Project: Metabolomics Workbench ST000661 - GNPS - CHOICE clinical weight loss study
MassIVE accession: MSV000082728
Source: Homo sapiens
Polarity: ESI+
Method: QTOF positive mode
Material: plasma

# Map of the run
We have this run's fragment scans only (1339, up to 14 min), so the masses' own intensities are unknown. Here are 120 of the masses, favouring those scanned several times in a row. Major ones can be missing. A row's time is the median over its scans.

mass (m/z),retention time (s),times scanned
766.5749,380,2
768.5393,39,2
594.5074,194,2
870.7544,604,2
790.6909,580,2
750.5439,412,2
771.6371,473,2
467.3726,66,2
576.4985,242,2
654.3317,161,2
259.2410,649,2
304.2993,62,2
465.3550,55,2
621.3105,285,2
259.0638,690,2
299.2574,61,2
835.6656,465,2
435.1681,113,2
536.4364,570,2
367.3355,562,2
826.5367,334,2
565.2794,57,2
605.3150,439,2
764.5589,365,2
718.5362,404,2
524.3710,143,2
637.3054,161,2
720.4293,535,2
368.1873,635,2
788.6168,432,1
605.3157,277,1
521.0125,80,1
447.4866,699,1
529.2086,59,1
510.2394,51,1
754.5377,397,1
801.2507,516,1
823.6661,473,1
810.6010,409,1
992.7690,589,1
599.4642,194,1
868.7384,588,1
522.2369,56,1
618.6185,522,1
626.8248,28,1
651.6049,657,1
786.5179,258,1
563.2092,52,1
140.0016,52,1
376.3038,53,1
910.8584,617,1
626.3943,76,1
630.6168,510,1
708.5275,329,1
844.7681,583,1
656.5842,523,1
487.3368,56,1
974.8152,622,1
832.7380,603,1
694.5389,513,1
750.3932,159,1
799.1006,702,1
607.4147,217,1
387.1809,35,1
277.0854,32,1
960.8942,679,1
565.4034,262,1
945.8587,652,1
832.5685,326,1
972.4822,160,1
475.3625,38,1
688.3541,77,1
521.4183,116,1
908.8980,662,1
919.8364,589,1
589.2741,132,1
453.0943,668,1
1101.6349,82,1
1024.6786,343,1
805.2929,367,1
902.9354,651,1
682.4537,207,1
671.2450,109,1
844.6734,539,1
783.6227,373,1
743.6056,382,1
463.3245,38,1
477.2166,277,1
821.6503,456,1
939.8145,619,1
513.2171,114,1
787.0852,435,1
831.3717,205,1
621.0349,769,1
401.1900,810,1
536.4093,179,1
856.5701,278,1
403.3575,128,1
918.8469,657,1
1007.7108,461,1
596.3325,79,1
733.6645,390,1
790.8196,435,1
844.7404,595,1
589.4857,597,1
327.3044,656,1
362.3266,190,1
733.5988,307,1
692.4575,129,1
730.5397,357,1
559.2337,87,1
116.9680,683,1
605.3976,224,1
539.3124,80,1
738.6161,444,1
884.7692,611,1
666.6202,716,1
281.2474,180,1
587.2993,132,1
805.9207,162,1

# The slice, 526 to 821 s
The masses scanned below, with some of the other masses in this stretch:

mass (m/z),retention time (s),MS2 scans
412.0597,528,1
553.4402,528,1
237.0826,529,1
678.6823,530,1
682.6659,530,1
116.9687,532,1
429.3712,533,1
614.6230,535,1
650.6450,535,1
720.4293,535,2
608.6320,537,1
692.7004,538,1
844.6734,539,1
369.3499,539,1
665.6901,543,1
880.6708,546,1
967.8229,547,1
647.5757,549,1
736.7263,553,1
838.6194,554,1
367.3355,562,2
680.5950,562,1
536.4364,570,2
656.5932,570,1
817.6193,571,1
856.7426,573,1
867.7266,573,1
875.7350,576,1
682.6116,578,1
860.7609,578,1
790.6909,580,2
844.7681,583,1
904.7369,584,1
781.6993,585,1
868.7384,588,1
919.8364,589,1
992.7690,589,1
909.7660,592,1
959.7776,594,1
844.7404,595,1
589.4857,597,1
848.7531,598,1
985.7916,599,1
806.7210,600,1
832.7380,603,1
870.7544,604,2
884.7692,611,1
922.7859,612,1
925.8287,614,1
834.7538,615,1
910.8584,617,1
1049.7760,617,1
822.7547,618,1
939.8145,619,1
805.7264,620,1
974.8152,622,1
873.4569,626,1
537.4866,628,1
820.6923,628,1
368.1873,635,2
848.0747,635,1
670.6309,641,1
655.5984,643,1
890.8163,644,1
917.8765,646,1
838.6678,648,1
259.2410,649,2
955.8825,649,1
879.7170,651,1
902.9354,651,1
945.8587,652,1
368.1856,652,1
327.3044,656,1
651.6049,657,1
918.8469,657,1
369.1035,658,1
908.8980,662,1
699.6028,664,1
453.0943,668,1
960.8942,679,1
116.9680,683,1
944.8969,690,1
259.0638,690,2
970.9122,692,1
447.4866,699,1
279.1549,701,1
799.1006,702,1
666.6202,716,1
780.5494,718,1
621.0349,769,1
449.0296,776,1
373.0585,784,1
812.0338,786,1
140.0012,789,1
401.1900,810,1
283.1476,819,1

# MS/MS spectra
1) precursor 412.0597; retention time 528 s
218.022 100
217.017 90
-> Ranked ion formulas (unconfirmed): C19H14N3O6S+ 0.55.

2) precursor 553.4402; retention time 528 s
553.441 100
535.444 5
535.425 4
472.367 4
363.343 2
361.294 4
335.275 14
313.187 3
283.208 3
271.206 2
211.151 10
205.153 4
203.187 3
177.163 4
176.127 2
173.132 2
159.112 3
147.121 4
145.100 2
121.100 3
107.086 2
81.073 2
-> Best ion formula, uncertain: C40H57O+.

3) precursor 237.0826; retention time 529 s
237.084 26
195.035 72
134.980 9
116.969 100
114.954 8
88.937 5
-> Likely inorganic or metal-containing ion. Confidence 0.93.

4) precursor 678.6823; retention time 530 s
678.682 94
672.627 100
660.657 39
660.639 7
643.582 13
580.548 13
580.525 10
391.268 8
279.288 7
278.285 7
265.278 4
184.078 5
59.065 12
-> Likely inorganic or metal-containing ion. Confidence 0.80.

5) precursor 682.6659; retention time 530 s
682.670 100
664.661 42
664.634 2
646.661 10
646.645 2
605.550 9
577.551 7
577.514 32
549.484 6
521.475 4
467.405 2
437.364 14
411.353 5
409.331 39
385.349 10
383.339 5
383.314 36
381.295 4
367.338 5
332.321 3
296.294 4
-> Probably Cer 43:0;O3, C43H87NO4, as [M+H]+.

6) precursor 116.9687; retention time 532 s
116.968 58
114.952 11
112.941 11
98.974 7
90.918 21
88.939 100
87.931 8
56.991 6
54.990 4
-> Likely inorganic or metal-containing ion. Confidence 0.80.

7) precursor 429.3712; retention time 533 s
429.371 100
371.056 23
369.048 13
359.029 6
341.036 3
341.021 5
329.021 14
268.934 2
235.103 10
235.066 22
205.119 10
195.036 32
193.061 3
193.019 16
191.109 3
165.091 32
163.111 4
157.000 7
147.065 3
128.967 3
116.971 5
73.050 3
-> The ion is C29H49O2+. A better scan would help confirm this.

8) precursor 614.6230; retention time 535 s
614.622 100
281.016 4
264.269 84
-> Best ion formula, uncertain: C42H80NO+. Confidence 0.73.
Annotated peaks: 614.622: C42H80NO+ (precursor) | 264.269: C18H34N+

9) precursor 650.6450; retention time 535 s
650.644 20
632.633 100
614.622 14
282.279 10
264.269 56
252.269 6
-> Level 3: Cer 18:1;O2/24:0 | C42H83NO3 | [M+H]+.
Annotated peaks: 650.644: C42H84NO3+ (precursor) | 632.633: C42H82NO2+ (H2O lost) | 614.622: C42H80NO+ (2 H2O lost) | 282.279: C18H36NO+ | 264.269: C18H34N+ | 252.269: C17H34N+

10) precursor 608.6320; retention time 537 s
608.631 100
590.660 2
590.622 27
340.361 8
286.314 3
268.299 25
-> Losses from the precursor: H2O to 590.622. Ranked ion formulas (unconfirmed): C40H82NO2+ 0.92. If right, neutral C40H81NO2, [M+H]+. Under C40H82NO2+: assigned product ions: 590.622 C40H80NO+, 268.299 C18H38N+.

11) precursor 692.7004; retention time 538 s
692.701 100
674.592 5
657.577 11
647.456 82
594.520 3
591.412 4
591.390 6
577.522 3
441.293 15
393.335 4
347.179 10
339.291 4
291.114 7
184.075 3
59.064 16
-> Likely inorganic or metal-containing ion. A better scan would help confirm this. Confidence 0.78.

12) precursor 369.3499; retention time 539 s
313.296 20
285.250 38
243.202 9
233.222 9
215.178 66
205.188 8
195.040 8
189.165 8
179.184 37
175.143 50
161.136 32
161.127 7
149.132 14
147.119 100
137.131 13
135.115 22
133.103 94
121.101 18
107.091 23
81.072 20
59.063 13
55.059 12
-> Low-mass fragments fit 149.132 C11H17+, 121.101 C9H13+.

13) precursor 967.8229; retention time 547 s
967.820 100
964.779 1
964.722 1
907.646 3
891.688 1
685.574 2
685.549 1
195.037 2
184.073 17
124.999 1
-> Best ion formula, uncertain: C57H112N2O7P+.
Annotated peaks: 967.820: C57H112N2O7P+ (precursor) | 184.073: C5H15NO4P+

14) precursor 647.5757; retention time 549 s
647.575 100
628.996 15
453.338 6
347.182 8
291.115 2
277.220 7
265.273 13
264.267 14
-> Best ion formula, uncertain: C45H75O2+. A better scan would help confirm this.

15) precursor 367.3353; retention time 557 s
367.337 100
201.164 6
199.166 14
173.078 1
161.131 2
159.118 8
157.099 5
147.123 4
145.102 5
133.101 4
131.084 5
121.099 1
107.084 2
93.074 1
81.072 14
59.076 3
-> The ion is C27H43+. A better scan would help confirm this.

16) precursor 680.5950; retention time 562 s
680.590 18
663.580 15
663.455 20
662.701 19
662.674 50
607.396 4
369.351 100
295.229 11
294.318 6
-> Best ion formula, uncertain: C45H78NO3+. This ion alone may not settle the call. Confidence 0.59.
Annotated peaks: 369.351: C27H45+ | 295.229: C18H31O3+

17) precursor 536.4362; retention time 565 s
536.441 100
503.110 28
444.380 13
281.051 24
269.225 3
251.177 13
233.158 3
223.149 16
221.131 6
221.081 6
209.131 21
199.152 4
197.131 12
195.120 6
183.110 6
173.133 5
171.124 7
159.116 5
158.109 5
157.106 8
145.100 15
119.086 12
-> Low-mass fragments fit 173.133 C13H17+, 171.124 C7H15N4O+, 159.116 C12H15+, 119.086 C9H11+.

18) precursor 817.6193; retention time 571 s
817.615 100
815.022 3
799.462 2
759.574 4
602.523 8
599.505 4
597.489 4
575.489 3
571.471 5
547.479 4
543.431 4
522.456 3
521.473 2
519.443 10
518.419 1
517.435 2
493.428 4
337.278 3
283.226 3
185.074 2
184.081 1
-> A weak lead: SM 41:4;O2, C46H87N2O6P, [M+Na]+. This ion alone may not settle the call. Confidence 0.61.
Annotated peaks: 817.615: C46H87N2NaO6P+ (precursor) | 547.479: C32H64N2NaO3+ | 521.473: C37H61O+

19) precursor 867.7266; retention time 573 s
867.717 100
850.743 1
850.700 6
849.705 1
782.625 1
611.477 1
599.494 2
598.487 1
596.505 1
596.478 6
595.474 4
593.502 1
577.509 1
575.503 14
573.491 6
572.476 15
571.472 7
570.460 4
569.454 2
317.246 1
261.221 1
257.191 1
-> The ion is C55H96NO6+. What was isolated is the M+1 isotope of that ion. Confidence 0.95.

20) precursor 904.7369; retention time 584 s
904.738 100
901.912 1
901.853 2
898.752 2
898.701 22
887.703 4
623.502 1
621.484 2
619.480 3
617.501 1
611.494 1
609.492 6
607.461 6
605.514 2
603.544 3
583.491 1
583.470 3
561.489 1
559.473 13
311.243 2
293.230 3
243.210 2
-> Best ion formula, uncertain: C58H98NO6+.

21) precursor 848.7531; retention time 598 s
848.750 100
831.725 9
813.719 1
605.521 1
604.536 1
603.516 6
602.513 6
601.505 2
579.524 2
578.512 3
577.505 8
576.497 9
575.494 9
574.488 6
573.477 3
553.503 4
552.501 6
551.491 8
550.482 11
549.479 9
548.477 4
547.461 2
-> Losses from the precursor: NH3 to 831.725, H2O + NH3 to 813.719.

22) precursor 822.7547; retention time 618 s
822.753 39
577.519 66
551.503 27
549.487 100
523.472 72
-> Level 3: TG 48:1 | C51H96O6 | [M+NH4]+. Sum composition; the individual chains are not resolved.
Annotated peaks: 822.753: C51H100NO6+ (precursor) | 577.519: C37H69O4+ | 551.503: C35H67O4+ | 549.487: C35H65O4+ | 523.472: C33H63O4+

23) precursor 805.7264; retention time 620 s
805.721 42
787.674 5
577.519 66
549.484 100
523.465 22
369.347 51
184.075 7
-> Comes out with scan 22, and the two masses fit one molecule, C51H96O6, as [M+NH4]+ there and [M+H]+ here. The ion is then C51H97O6+.

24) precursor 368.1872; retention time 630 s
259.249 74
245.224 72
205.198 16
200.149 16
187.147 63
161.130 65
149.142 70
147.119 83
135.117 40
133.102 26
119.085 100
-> Best ion formula, uncertain: C22H26NO4+. A better scan would help confirm this.

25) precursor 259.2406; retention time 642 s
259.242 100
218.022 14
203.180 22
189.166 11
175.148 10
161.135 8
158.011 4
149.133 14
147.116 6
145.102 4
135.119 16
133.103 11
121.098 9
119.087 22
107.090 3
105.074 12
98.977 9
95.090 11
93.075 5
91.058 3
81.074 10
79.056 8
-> Best ion formula, uncertain: C19H31+. A better scan would help confirm this.

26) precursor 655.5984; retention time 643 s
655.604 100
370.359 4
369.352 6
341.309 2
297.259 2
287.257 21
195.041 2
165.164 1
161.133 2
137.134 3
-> Low-mass fragments fit 165.164 C12H21+, 161.133 C12H17+. Ranked ion formulas (unconfirmed): C44H79O3+ 0.22.

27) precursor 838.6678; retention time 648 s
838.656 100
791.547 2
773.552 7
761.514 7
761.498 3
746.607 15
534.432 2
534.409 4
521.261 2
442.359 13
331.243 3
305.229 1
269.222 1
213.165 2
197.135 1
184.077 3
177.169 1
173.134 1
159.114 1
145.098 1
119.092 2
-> Best ion formula, uncertain: C49H93NO7P+. Confidence 0.52.
Annotated peaks: 746.607: C42H85NO7P+ (C7H8 lost) | 534.409: C32H57NO3P+ | 331.243: C25H31+ | 184.077: C12H10NO+

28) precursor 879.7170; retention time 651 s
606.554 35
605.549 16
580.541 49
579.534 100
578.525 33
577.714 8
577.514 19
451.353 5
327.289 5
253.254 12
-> Best ion formula, uncertain: C58H96NaO4+. This ion alone may not settle the call. Confidence 0.59.
Annotated peaks: 577.514: C35H70NaO4+ | 451.353: C29H48NaO2+ | 327.289: C20H39O3+ | 253.254: C17H33O+

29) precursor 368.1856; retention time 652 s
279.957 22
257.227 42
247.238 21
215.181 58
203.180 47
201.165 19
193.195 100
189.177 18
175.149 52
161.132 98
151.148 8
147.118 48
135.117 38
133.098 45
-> Best ion formula, uncertain: C22H26NO4+.

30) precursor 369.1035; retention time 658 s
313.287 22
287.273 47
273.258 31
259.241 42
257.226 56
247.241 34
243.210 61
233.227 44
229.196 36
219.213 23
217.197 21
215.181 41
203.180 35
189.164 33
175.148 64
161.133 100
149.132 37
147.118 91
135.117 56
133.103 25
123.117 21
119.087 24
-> Low-mass fragments fit 161.133 C12H17+, 149.132 C11H17+, 147.118 C11H15+, 135.117 C10H15+, 123.117 C9H15+.

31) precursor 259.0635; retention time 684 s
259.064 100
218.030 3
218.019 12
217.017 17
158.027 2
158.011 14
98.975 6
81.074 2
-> Reads as iron adduct ion (FeC13H17NO+). Confidence 0.67.

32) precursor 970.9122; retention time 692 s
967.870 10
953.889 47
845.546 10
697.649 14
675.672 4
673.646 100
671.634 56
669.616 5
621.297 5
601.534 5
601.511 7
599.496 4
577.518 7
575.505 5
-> Losses from the precursor: NH3 to 953.889. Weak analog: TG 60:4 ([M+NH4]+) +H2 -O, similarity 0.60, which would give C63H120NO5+.

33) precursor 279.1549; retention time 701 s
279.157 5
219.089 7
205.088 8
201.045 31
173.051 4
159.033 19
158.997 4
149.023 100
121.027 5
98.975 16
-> Reads as calcium adduct ion (CaC10H27N2O4+). Confidence 0.73.

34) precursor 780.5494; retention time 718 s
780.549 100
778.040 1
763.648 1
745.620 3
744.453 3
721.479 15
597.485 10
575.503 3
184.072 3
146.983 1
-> Best ion formula, uncertain: C42H80NNaO8P+. This spectrum alone may not be enough to confirm it. Confidence 0.71.
Annotated peaks: 780.549: C42H80NNaO8P+ (precursor) | 721.479: C39H71NaO8P+ (C3H9N lost) | 146.983: C2H5NaO4P+

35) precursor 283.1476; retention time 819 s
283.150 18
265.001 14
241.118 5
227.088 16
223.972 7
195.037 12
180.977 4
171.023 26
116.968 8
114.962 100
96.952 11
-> Best ion formula, uncertain: C12H28O3PS+. A better scan would help confirm this. Confidence 0.55.
Possible structures for C12H27O3PS [M+H]+ (probability): 0.06 CCCCOP(=S)(OCCCC)OCCCC | 0.06 1-[butoxy(butylsulfanyl)phosphoryl]oxybutane, CCCCOP(=O)(OCCCC)SCCCC | 0.03 CC(C)COP(=O)(OCC(C)C)SCC(C)C | 0.85 none of these
Annotated peaks: 283.150: C12H28O3PS+ (precursor) | 227.088: C8H20O3PS+ (C4H8 lost) | 114.962: H4O3PS+

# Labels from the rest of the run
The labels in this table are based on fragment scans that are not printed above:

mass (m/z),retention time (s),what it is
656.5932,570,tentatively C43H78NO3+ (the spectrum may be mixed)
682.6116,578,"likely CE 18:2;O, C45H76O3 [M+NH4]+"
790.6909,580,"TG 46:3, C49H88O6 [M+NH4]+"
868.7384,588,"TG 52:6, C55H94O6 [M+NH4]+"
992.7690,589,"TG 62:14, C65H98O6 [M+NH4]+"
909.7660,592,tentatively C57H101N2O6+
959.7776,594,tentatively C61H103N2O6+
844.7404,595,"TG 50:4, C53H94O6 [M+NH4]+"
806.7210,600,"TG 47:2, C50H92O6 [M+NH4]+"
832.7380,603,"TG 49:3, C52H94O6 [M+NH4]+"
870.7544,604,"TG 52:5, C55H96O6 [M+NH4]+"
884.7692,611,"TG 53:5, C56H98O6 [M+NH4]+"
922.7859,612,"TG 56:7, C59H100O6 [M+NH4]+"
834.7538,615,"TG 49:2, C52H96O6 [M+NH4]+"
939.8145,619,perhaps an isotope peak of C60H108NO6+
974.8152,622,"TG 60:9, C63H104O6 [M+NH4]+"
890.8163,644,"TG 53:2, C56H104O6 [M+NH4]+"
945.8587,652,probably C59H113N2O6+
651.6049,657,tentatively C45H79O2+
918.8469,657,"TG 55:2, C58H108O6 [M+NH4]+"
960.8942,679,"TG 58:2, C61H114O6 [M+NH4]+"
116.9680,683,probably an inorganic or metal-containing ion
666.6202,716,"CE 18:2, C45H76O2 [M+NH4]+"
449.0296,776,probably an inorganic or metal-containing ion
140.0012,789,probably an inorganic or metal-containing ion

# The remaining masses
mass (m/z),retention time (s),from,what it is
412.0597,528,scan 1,unknown
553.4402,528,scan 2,tentatively C40H57O+
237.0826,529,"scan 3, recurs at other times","probably an inorganic or metal-containing ion (perhaps background, or a peak's tail)"
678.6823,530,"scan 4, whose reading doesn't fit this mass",unknown
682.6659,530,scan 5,"likely Cer 43:0;O3, C43H87NO4 [M+H]+"
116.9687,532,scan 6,probably an inorganic or metal-containing ion
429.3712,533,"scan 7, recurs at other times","probably C29H49O2+ (perhaps background, or a peak's tail)"
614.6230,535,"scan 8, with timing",probably [M+H-2H2O]+ of the molecule that gives 650.6450 (Cer 18:1;O2/24:0)
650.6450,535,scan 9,"Cer 18:1;O2/24:0, C42H83NO3 [M+H]+"
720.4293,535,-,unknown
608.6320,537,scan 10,unknown
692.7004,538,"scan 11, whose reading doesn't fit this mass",unknown
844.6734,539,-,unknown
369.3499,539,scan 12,unknown
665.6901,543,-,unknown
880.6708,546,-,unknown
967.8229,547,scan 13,tentatively C57H112N2O7P+
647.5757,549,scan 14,tentatively C45H75O2+
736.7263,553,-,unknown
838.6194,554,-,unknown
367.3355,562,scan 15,probably C27H43+
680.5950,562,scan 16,tentatively C45H78NO3+
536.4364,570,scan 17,unknown
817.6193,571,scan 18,"tentatively SM 41:4;O2, C46H87N2O6P [M+Na]+"
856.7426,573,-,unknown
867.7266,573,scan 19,perhaps an isotope peak of C55H96NO6+
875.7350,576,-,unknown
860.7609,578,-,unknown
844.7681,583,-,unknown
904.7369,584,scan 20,tentatively C58H98NO6+
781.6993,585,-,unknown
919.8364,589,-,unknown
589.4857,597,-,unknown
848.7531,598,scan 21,unknown
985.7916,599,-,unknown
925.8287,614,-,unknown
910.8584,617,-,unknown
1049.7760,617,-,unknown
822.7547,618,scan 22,"TG 48:1, C51H96O6 [M+NH4]+"
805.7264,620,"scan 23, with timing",probably [M+H]+ of the molecule that gives 822.7547 (TG 48:1)
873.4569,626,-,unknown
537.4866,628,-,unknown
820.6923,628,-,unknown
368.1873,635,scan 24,tentatively C22H26NO4+
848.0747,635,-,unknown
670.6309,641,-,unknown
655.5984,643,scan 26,unknown
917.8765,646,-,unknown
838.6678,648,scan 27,tentatively C49H93NO7P+
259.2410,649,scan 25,tentatively C19H31+
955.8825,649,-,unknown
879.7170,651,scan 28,tentatively C58H96NaO4+
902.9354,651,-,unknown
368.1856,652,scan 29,tentatively C22H26NO4+
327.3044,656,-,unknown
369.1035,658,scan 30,unknown
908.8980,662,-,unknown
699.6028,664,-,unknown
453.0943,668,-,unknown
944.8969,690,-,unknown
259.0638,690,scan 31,probably an iron adduct ion
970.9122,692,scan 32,unknown
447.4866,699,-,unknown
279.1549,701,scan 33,probably a calcium adduct ion
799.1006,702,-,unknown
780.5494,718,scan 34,tentatively C42H80NNaO8P+
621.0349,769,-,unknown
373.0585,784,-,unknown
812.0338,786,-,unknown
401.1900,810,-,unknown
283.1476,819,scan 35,tentatively C12H28O3PS+

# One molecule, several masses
- At 535 s, 2 masses probably come from one molecule, Cer 18:1;O2/24:0 (C42H83NO3): 650.6450 [M+H]+ and 614.6230 [M+H-2H2O]+.
- At 618 s, 2 masses probably come from one molecule, TG 48:1 (C51H96O6): 822.7547 [M+NH4]+ and 805.7264 [M+H]+.